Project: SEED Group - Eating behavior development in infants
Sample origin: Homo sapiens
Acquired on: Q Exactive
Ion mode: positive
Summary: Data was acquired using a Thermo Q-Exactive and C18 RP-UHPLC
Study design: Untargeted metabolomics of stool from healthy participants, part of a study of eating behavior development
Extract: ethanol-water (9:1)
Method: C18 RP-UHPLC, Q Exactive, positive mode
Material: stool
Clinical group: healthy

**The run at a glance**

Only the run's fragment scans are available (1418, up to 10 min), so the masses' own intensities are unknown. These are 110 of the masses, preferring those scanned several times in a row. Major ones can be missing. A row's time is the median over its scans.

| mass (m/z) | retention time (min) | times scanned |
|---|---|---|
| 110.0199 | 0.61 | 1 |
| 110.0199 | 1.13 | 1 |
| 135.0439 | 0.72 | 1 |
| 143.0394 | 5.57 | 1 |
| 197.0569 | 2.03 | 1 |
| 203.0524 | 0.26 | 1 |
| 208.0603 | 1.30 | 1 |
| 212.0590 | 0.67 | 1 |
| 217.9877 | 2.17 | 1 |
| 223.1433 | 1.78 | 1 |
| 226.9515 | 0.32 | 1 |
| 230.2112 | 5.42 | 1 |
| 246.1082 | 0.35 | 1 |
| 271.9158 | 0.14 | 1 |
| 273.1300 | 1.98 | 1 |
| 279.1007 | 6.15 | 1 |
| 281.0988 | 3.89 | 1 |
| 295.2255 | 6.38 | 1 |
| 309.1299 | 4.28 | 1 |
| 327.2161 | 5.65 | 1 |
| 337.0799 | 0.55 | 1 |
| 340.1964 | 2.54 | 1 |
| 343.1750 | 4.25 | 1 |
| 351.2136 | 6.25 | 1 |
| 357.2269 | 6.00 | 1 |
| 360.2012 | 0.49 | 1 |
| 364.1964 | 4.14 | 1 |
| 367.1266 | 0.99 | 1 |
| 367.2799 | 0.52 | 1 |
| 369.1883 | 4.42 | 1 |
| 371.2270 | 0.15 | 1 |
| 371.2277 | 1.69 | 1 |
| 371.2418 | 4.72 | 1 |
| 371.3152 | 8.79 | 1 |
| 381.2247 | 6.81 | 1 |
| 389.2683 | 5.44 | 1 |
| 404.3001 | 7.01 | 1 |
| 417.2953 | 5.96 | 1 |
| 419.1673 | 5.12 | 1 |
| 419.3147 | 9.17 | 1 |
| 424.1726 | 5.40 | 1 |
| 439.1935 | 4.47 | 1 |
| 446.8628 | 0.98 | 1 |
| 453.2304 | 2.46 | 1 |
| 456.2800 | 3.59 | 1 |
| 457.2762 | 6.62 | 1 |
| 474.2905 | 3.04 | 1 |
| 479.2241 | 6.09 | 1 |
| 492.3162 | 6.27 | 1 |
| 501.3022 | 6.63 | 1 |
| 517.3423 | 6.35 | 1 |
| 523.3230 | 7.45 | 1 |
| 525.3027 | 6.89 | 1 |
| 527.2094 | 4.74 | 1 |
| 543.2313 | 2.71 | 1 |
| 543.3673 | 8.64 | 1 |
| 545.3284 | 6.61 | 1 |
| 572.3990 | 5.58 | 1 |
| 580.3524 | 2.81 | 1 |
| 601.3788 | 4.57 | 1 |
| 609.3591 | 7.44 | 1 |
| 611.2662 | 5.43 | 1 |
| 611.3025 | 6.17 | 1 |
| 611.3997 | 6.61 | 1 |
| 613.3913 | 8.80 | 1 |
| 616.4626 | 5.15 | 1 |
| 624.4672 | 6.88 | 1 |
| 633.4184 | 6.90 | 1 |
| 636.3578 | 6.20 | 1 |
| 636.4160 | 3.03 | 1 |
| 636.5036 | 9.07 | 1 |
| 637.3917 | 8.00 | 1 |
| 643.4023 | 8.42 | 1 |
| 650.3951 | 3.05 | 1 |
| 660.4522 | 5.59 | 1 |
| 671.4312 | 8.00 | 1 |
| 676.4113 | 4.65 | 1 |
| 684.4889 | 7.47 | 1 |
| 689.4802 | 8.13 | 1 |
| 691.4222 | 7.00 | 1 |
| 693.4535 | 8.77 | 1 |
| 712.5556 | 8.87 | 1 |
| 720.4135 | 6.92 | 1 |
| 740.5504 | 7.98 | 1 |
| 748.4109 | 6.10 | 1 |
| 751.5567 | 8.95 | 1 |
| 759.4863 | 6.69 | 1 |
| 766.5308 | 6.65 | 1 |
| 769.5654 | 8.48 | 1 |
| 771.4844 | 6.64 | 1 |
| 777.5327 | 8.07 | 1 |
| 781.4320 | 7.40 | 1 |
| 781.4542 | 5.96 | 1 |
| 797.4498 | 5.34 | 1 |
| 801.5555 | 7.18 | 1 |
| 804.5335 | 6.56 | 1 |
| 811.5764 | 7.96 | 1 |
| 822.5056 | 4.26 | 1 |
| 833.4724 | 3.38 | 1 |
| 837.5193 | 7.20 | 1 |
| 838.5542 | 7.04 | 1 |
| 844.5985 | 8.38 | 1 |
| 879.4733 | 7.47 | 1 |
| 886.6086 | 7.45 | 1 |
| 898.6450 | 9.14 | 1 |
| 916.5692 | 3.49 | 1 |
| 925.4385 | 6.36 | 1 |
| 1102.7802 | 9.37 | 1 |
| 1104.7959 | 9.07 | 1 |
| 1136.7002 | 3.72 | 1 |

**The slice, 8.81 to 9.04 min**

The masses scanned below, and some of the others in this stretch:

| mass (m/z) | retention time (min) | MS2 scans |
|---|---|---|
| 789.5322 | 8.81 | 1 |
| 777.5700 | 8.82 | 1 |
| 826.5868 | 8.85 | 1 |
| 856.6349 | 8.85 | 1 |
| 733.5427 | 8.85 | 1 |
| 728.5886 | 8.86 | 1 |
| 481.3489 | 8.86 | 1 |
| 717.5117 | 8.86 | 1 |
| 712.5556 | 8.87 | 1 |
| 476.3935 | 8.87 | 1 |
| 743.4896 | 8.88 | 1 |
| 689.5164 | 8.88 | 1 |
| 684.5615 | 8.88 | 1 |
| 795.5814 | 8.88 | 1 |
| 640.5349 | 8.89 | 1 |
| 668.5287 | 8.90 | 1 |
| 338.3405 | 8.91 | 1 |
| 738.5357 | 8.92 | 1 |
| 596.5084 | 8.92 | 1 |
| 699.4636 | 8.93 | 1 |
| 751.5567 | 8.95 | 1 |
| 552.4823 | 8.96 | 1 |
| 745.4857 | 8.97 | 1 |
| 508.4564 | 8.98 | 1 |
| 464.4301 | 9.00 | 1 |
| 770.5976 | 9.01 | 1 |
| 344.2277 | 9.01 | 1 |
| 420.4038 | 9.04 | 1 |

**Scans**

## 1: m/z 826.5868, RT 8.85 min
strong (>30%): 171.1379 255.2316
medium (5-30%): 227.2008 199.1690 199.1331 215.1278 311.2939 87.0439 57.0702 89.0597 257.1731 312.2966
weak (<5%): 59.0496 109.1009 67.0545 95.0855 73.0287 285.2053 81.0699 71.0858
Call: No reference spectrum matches. No confident formula. Fragments with one fitting formula: 171.1379 C10H19O2+, 89.0597 C4H9O2+, 87.0439 C4H7O2+, 57.0702 C4H9+.

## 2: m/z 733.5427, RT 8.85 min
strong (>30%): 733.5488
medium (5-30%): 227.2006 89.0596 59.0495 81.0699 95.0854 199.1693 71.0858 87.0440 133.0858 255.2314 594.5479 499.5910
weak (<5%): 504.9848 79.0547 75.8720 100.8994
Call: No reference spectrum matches. No confident formula. Fragments with one fitting formula: 95.0854 C7H11+, 89.0596 C4H9O2+, 87.0440 C4H7O2+, 81.0699 C6H9+, 71.0858 C5H11+, 59.0495 C3H7O+.

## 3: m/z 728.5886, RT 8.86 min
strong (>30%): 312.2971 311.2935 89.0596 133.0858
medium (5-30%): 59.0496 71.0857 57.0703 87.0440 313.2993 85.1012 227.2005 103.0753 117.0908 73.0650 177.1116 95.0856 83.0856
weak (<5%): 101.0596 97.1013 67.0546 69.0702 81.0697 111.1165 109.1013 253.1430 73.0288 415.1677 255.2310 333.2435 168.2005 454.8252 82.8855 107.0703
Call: Ion formula probably C38H82NO11+. Confidence 0.89.
Peak formulas, by exact mass:
  m/z 57.0703 C4H9+
  m/z 59.0496 C3H7O+
  m/z 67.0546 C5H7+
  m/z 69.0702 C5H9+
  m/z 71.0857 C5H11+
  m/z 73.0650 C4H9O+
  m/z 83.0856 C6H11+
  m/z 85.1012 C6H13+
  m/z 87.0440 C4H7O2+
  m/z 95.0856 C7H11+
  m/z 97.1013 C7H13+
  m/z 101.0596 C5H9O2+
  m/z 103.0753 C5H11O2+
  m/z 117.0908 C6H13O2+
  m/z 227.2005 C14H27O2+
  m/z 311.2935 C20H39O2+

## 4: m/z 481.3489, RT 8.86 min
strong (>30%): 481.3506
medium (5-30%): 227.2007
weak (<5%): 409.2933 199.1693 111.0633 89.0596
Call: [M+Na]+ of C26H50O6; a weak lead is 2-[2-(2-octanoyloxyethoxy)ethoxy]ethyl dodecanoate, CCCCCCCCCCCC(=O)OCCOCCOCCOC(=O)CCCCCCC or something close to it. Confidence 0.51. Class: Fatty Acyls. Another ion of the same compound would help confirm this.
Peak formulas, by exact mass:
  m/z 199.1693 C12H23O2+
  m/z 227.2007 C14H27O2+
  m/z 409.2933 C22H42NaO5+ loss of C4H8O
  m/z 481.3506 C26H50NaO6+ (precursor)

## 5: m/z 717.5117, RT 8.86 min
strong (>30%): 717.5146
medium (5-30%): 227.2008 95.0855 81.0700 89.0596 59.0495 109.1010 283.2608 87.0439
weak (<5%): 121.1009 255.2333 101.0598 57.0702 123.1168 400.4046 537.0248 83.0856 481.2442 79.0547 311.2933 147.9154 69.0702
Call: [M+Na]+ of C37H74O11; a weak lead is CCCCCCCCCCCCCCCCCC(=O)OCCOCCOCCOCCOCCOCCOCCOCCOCCOC or something close to it. Another ion of the same compound would help confirm this. Confidence 0.58.
Peak formulas, by exact mass:
  m/z 57.0702 C4H9+
  m/z 59.0495 C3H7O+
  m/z 69.0702 C5H9+
  m/z 79.0547 C6H7+
  m/z 81.0700 C6H9+
  m/z 83.0856 C6H11+
  m/z 87.0439 C4H7O2+
  m/z 95.0855 C7H11+
  m/z 101.0598 C5H9O2+
  m/z 109.1010 C8H13+
  m/z 121.1009 C9H13+
  m/z 123.1168 C9H15+
  m/z 227.2008 C14H27O2+
  m/z 717.5146 C37H74NaO11+ (precursor)

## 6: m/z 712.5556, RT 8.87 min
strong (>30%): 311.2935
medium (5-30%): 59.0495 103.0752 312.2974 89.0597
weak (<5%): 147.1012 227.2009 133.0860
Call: Appears at about the same time as scan 5, and together they fit one molecule, C37H74O11, as [M+Na]+ there and [M+NH4]+ here. [M+NH4]+ of C37H74O11; a weak lead is CCCCCCCCCCCCCCCCCC(=O)OCCOCCOCCOCCOCCOCCOCCOCCOCCOC or something close to it. Confidence 0.63.
Peak formulas, by exact mass:
  m/z 59.0495 C3H7O+
  m/z 103.0752 C5H11O2+
  m/z 147.1012 C7H15O3+
  m/z 311.2935 C20H39O2+

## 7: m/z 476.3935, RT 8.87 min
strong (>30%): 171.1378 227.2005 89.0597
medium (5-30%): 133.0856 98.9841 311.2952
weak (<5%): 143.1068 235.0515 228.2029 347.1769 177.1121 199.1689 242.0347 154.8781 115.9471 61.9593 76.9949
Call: Comes out with scan 4, and the two masses fit one molecule, C26H50O6, as [M+Na]+ there and [M+NH4]+ here. [M+NH4]+ of C26H50O6; a weak lead is 2-[2-(2-octanoyloxyethoxy)ethoxy]ethyl dodecanoate, CCCCCCCCCCCC(=O)OCCOCCOCCOC(=O)CCCCCCC or something close to it. Confidence 0.56. Class: Fatty Acyls.
Peak formulas, by exact mass:
  m/z 143.1068 C8H15O2+
  m/z 171.1378 C10H19O2+
  m/z 227.2005 C14H27O2+
  m/z 311.2952 C20H39O2+

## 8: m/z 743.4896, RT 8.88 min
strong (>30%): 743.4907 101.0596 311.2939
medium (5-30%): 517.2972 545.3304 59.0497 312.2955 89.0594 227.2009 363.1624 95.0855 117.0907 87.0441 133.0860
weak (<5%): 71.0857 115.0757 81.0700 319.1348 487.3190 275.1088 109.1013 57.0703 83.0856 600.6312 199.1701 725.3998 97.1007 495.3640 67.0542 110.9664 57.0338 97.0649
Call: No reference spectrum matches. No confident formula. Fragments with one fitting formula: 117.0907 C6H13O2+, 115.0757 C6H11O2+, 109.1013 C8H13+, 101.0596 C5H9O2+, 95.0855 C7H11+, 89.0594 C4H9O2+, 87.0441 C4H7O2+, 83.0856 C6H11+, 81.0700 C6H9+, 71.0857 C5H11+, 67.0542 C5H7+, 57.0703 C4H9+.

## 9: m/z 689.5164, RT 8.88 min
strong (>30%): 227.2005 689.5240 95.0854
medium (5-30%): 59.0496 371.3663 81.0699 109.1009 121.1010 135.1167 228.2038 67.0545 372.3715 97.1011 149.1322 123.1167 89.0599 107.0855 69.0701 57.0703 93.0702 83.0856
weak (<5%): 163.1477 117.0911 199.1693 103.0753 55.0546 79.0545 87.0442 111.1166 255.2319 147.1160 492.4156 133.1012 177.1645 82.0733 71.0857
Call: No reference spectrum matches. Candidate ion formulas, none certain: C42H73O5S+, score 0.08. Fragments with one fitting formula: 149.1322 C11H17+, 135.1167 C10H15+, 123.1167 C9H15+, 121.1010 C9H13+, 109.1009 C8H13+, 107.0855 C8H11+, 97.1011 C7H13+, 95.0854 C7H11+, 93.0702 C7H9+, 89.0599 C4H9O2+, 83.0856 C6H11+, 81.0699 C6H9+, 69.0701 C5H9+, 67.0545 C5H7+, 59.0496 C3H7O+, 57.0703 C4H9+.

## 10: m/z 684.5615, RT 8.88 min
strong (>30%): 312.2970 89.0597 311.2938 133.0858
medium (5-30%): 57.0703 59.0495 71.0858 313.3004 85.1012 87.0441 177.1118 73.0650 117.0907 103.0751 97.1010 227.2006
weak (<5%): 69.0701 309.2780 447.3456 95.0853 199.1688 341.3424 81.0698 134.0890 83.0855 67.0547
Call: The ion is C36H78NO10+. Confidence 0.99.
Peak formulas, by exact mass:
  m/z 57.0703 C4H9+
  m/z 59.0495 C3H7O+
  m/z 71.0858 C5H11+
  m/z 73.0650 C4H9O+
  m/z 85.1012 C6H13+
  m/z 87.0441 C4H7O2+
  m/z 97.1010 C7H13+
  m/z 103.0751 C5H11O2+
  m/z 117.0907 C6H13O2+
  m/z 227.2006 C14H27O2+
  m/z 311.2938 C20H39O2+

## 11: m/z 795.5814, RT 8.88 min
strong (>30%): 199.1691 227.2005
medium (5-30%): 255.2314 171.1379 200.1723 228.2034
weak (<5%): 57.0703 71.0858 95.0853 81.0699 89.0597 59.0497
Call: [M+H]+ of C42H82O13; a weak lead is CCCCCCCCCCCC(=O)OCCOCCOCCOCCOCCOCCOCCOCCOCCOCCOC(=O)CCCCCCCCC or something close to it. Confidence 0.68.
Peak formulas, by exact mass:
  m/z 57.0703 C4H9+
  m/z 171.1379 C10H19O2+
  m/z 199.1691 C12H23O2+
  m/z 227.2005 C14H27O2+
  m/z 255.2314 C16H31O2+

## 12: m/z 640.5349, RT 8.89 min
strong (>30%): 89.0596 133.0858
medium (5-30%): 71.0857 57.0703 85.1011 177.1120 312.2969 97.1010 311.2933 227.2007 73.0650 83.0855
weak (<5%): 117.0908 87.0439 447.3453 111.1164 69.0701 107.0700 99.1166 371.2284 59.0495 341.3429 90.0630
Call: [M+NH4]+ of C34H70O9; a weak lead is CCCCCCCCCCCCCCCCCCOCCOCCOCCOCCOCCOCCOCCOCCO or something close to it. Confidence 0.61.
Peak formulas, by exact mass:
  m/z 57.0703 C4H9+
  m/z 71.0857 C5H11+
  m/z 73.0650 C4H9O+
  m/z 83.0855 C6H11+
  m/z 85.1011 C6H13+
  m/z 87.0439 C4H7O2+
  m/z 97.1010 C7H13+
  m/z 111.1164 C8H15+
  m/z 117.0908 C6H13O2+
  m/z 227.2007 C14H27O2+

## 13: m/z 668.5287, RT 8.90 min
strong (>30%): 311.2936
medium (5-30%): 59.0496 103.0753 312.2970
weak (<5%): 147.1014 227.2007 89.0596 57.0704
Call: [M+NH4]+ of C35H70O10; probably CCCCCCCCCCCCCCCCCC(=O)OCCOCCOCCOCCOCCOCCOCCOCCOC or a near isomer. Confidence 0.70.
Peak formulas, by exact mass:
  m/z 59.0496 C3H7O+
  m/z 103.0753 C5H11O2+
  m/z 147.1014 C7H15O3+
  m/z 227.2007 C14H27O2+
  m/z 311.2936 C20H39O2+

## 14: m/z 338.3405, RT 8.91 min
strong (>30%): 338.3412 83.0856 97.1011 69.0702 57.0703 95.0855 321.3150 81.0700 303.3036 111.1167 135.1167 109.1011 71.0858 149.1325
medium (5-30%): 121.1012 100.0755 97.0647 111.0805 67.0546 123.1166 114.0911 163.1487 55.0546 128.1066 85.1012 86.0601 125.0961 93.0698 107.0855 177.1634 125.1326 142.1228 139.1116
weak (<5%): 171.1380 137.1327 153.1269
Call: Ion C22H44NO+, likely [M+H]+ of C22H43NO; structure open. Confidence 0.95.
Peak formulas, by exact mass:
  m/z 55.0546 C4H7+
  m/z 57.0703 C4H9+
  m/z 67.0546 C5H7+
  m/z 69.0702 C5H9+
  m/z 71.0858 C5H11+
  m/z 81.0700 C6H9+
  m/z 83.0856 C6H11+
  m/z 85.1012 C6H13+
  m/z 86.0601 C4H8NO+
  m/z 93.0698 C7H9+
  m/z 95.0855 C7H11+
  m/z 97.0647 C6H9O+
  m/z 97.1011 C7H13+
  m/z 100.0755 C5H10NO+
  m/z 107.0855 C8H11+
  m/z 109.1011 C8H13+
  m/z 111.0805 C7H11O+
  m/z 111.1167 C8H15+
  m/z 114.0911 C6H12NO+
  m/z 121.1012 C9H13+
  m/z 123.1166 C9H15+
  m/z 125.0961 C8H13O+
  m/z 125.1326 C9H17+
  m/z 128.1066 C7H14NO+
  m/z 135.1167 C10H15+
  m/z 137.1327 C10H17+
  m/z 139.1116 C9H15O+
  m/z 142.1228 C8H16NO+
  m/z 149.1325 C11H17+
  m/z 153.1269 C10H17O+
  m/z 163.1487 C12H19+
  m/z 177.1634 C13H21+
  m/z 303.3036 C22H39+ loss of H2O + NH3
  m/z 321.3150 C22H41O+ loss of NH3
  m/z 338.3412 C22H44NO+ (precursor)

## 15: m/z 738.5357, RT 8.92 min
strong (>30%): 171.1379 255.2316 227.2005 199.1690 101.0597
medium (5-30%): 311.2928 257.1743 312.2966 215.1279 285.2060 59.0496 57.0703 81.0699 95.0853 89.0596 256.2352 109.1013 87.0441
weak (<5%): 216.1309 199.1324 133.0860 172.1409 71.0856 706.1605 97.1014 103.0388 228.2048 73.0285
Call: Ion formula probably C38H76NO12+. Confidence 0.51.
Peak formulas, by exact mass:
  m/z 57.0703 C4H9+
  m/z 59.0496 C3H7O+
  m/z 81.0699 C6H9+
  m/z 87.0441 C4H7O2+
  m/z 89.0596 C4H9O2+
  m/z 95.0853 C7H11+
  m/z 101.0597 C5H9O2+
  m/z 109.1013 C8H13+
  m/z 171.1379 C10H19O2+
  m/z 199.1690 C12H23O2+
  m/z 215.1279 C11H19O4+
  m/z 227.2005 C14H27O2+
  m/z 255.2316 C16H31O2+
  m/z 257.1743 C14H25O4+
  m/z 285.2060 C16H29O4+

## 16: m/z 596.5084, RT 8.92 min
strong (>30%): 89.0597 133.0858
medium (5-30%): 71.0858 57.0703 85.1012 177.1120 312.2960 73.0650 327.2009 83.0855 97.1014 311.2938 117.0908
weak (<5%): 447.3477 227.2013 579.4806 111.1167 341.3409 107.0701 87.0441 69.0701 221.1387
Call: [M+NH4]+ of C32H66O8; a weak lead is CCCCCCCCCCCCCCCCCCOCCOCCOCCOCCOCCOCCOCCO or something close to it. Confidence 0.51. Class: Organooxygen compounds.
Peak formulas, by exact mass:
  m/z 57.0703 C4H9+
  m/z 71.0858 C5H11+
  m/z 73.0650 C4H9O+
  m/z 83.0855 C6H11+
  m/z 85.1012 C6H13+
  m/z 97.1014 C7H13+
  m/z 117.0908 C6H13O2+
  m/z 227.2013 C14H27O2+
  m/z 311.2938 C20H39O2+
  m/z 327.2009 C14H31O8+

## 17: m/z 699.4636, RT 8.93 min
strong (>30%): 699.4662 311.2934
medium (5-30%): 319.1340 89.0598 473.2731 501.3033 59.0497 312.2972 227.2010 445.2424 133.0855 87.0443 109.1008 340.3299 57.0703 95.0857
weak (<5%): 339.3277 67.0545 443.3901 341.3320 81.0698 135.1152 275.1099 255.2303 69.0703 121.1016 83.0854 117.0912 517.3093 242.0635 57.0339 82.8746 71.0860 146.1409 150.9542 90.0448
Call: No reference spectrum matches. No confident formula. Fragments with one fitting formula: 121.1016 C9H13+, 117.0912 C6H13O2+, 109.1008 C8H13+, 95.0857 C7H11+, 89.0598 C4H9O2+, 87.0443 C4H7O2+, 83.0854 C6H11+, 81.0698 C6H9+, 69.0703 C5H9+, 67.0545 C5H7+, 57.0703 C4H9+.

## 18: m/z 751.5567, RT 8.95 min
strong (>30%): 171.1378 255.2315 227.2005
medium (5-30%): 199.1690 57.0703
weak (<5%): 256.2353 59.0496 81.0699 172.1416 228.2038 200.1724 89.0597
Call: Ion formula probably C40H79O12+. Confidence 0.50.
Structure candidates for C40H78O12 [M+H]+, most likely first:
  CCCCCCCCCCCCCC(=O)OCCOCCOCCOCCOCCOCCOCCOCCOCCOC(=O)CCCCCCC (in silico) (23%)
  something else (77%)
Peak formulas, by exact mass:
  m/z 57.0703 C4H9+
  m/z 171.1378 C10H19O2+
  m/z 199.1690 C12H23O2+
  m/z 227.2005 C14H27O2+
  m/z 255.2315 C16H31O2+

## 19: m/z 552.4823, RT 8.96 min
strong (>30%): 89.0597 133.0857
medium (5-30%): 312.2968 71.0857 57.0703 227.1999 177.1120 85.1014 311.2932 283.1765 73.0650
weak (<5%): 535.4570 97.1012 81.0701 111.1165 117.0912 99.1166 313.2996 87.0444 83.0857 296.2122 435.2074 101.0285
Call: [M+NH4]+ of C30H62O7; a weak lead is CCCCCCCCCCCCCCCCCCOCCOCCOCCOCCOCCOCCO or something close to it. Confidence 0.65.
Peak formulas, by exact mass:
  m/z 57.0703 C4H9+
  m/z 71.0857 C5H11+
  m/z 73.0650 C4H9O+
  m/z 85.1014 C6H13+
  m/z 97.1012 C7H13+
  m/z 227.1999 C14H27O2+
  m/z 535.4570 C30H63O7+ loss of NH3

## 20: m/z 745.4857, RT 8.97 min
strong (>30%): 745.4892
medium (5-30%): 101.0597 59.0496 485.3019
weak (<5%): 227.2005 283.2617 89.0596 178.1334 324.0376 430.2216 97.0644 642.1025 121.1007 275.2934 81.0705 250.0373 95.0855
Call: Ion C38H74KO11+, likely [M+K]+ of C38H74O11; structure open. Confidence 0.88. Class: Glycerolipids. Another ion of the same compound would help confirm this.
Peak formulas, by exact mass:
  m/z 59.0496 C3H7O+
  m/z 81.0705 C6H9+
  m/z 95.0855 C7H11+
  m/z 97.0644 C6H9O+
  m/z 101.0597 C5H9O2+
  m/z 121.1007 C9H13+
  m/z 227.2005 C14H27O2+
  m/z 745.4892 C38H74KO11+ (precursor)

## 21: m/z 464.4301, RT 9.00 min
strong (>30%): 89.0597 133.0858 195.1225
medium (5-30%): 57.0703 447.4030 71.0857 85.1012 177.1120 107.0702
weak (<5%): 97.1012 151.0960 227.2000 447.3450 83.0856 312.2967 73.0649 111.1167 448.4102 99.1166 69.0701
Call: [M+NH4]+ of C26H54O5; a weak lead is 2-[2-[2-(2-octadecoxyethoxy)ethoxy]ethoxy]ethanol, CCCCCCCCCCCCCCCCCCOCCOCCOCCOCCO or something close to it. Confidence 0.68.
Peak formulas, by exact mass:
  m/z 57.0703 C4H9+
  m/z 71.0857 C5H11+
  m/z 85.1012 C6H13+
  m/z 97.1012 C7H13+
  m/z 107.0702 C4H11O3+
  m/z 151.0960 C6H15O4+
  m/z 195.1225 C8H19O5+
  m/z 447.4030 C26H55O5+ loss of NH3

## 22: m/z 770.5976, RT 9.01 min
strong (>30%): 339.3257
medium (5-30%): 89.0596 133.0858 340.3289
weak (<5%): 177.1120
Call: Ion C40H84NO12+, likely [M+NH4]+ of C40H80O12; structure open. Confidence 0.85.
Structure candidates for C40H80O12 [M+NH4]+, most likely first:
  CCCCCCCCCCCCCCCCCCCC(=O)OCCOCCOCCOCCOCCOCCOCCOCCOCCOCCO (in silico) (14%)
  CCCCCCCCC=CCCCCCCCCOCCOCCOCCOCCOCCOCCOCCOCCOCCOCCOCCO (in silico) (3%)
  something else (83%)
Peak formulas, by exact mass:
  m/z 89.0596 C4H9O2+
  m/z 339.3257 C22H43O2+

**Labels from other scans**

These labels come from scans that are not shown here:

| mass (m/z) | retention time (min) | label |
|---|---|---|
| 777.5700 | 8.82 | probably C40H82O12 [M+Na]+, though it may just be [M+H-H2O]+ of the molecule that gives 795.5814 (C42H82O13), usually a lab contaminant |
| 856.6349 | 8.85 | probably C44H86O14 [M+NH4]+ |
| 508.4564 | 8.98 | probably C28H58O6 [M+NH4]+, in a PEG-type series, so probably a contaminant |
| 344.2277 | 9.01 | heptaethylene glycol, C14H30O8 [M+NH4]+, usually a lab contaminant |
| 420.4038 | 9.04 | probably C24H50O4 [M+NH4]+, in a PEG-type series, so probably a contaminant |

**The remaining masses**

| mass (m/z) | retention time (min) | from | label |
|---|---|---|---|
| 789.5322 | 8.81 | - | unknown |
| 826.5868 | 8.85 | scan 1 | unknown |
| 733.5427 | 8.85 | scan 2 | unknown |
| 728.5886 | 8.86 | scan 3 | tentatively C38H82NO11+, in a PEG-type series, so probably a contaminant |
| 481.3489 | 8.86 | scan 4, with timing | probably [M+Na]+ of the molecule that gives 476.3935 (C26H50O6), usually a lab contaminant |
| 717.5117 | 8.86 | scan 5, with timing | probably [M+Na]+ of the molecule that gives 712.5556 (C37H74O11), usually a lab contaminant |
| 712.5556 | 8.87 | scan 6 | tentatively CCCCCCCCCCCCCCCCCC(=O)OCCOCCOCCOCCOCCOCCOCCOCCOCCOC or an isomer, C37H74O11 [M+NH4]+, usually a lab contaminant |
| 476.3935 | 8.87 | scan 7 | tentatively 2-[2-(2-octanoyloxyethoxy)ethoxy]ethyl dodecanoate or an isomer, C26H50O6 [M+NH4]+, usually a lab contaminant |
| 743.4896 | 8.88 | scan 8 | unknown |
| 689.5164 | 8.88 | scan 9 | unknown |
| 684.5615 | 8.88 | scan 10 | C36H78NO10+, in a PEG-type series, so probably a contaminant |
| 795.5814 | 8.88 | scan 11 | tentatively CCCCCCCCCCCC(=O)OCCOCCOCCOCCOCCOCCOCCOCCOCCOCCOC(=O)CCCCCCCCC or an isomer, C42H82O13 [M+H]+, usually a lab contaminant |
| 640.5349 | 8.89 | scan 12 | tentatively CCCCCCCCCCCCCCCCCCOCCOCCOCCOCCOCCOCCOCCOCCO or an isomer, C34H70O9 [M+NH4]+, usually a lab contaminant |
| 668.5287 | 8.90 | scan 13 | likely CCCCCCCCCCCCCCCCCC(=O)OCCOCCOCCOCCOCCOCCOCCOCCOC or an isomer, C35H70O10 [M+NH4]+, usually a lab contaminant |
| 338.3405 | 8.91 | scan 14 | probably C22H43NO [M+H]+ |
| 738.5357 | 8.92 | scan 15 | tentatively C38H76NO12+ |
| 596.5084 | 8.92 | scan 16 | tentatively CCCCCCCCCCCCCCCCCCOCCOCCOCCOCCOCCOCCOCCO or an isomer, C32H66O8 [M+NH4]+, usually a lab contaminant |
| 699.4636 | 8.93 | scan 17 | unknown |
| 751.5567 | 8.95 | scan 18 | tentatively C40H79O12+ |
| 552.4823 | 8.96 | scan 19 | tentatively CCCCCCCCCCCCCCCCCCOCCOCCOCCOCCOCCOCCO or an isomer, C30H62O7 [M+NH4]+, usually a lab contaminant |
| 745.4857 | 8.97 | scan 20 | probably C38H74O11 [M+K]+ |
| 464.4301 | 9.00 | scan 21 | tentatively 2-[2-[2-(2-octadecoxyethoxy)ethoxy]ethoxy]ethanol or an isomer, C26H54O5 [M+NH4]+, usually a lab contaminant |
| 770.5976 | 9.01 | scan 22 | probably C40H80O12 [M+NH4]+ |

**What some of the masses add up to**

- At 8.87 min, 2 masses probably come from one molecule, tentatively CCCCCCCCCCCCCCCCCC(=O)OCCOCCOCCOCCOCCOCCOCCOCCOCCOC or an isomer (C37H74O11), usually a lab contaminant: 712.5556 [M+NH4]+ and 717.5117 [M+Na]+.
- At 8.87 min, 2 masses probably come from one molecule, tentatively 2-[2-(2-octanoyloxyethoxy)ethoxy]ethyl dodecanoate or an isomer (C26H50O6), usually a lab contaminant: 476.3935 [M+NH4]+ and 481.3489 [M+Na]+.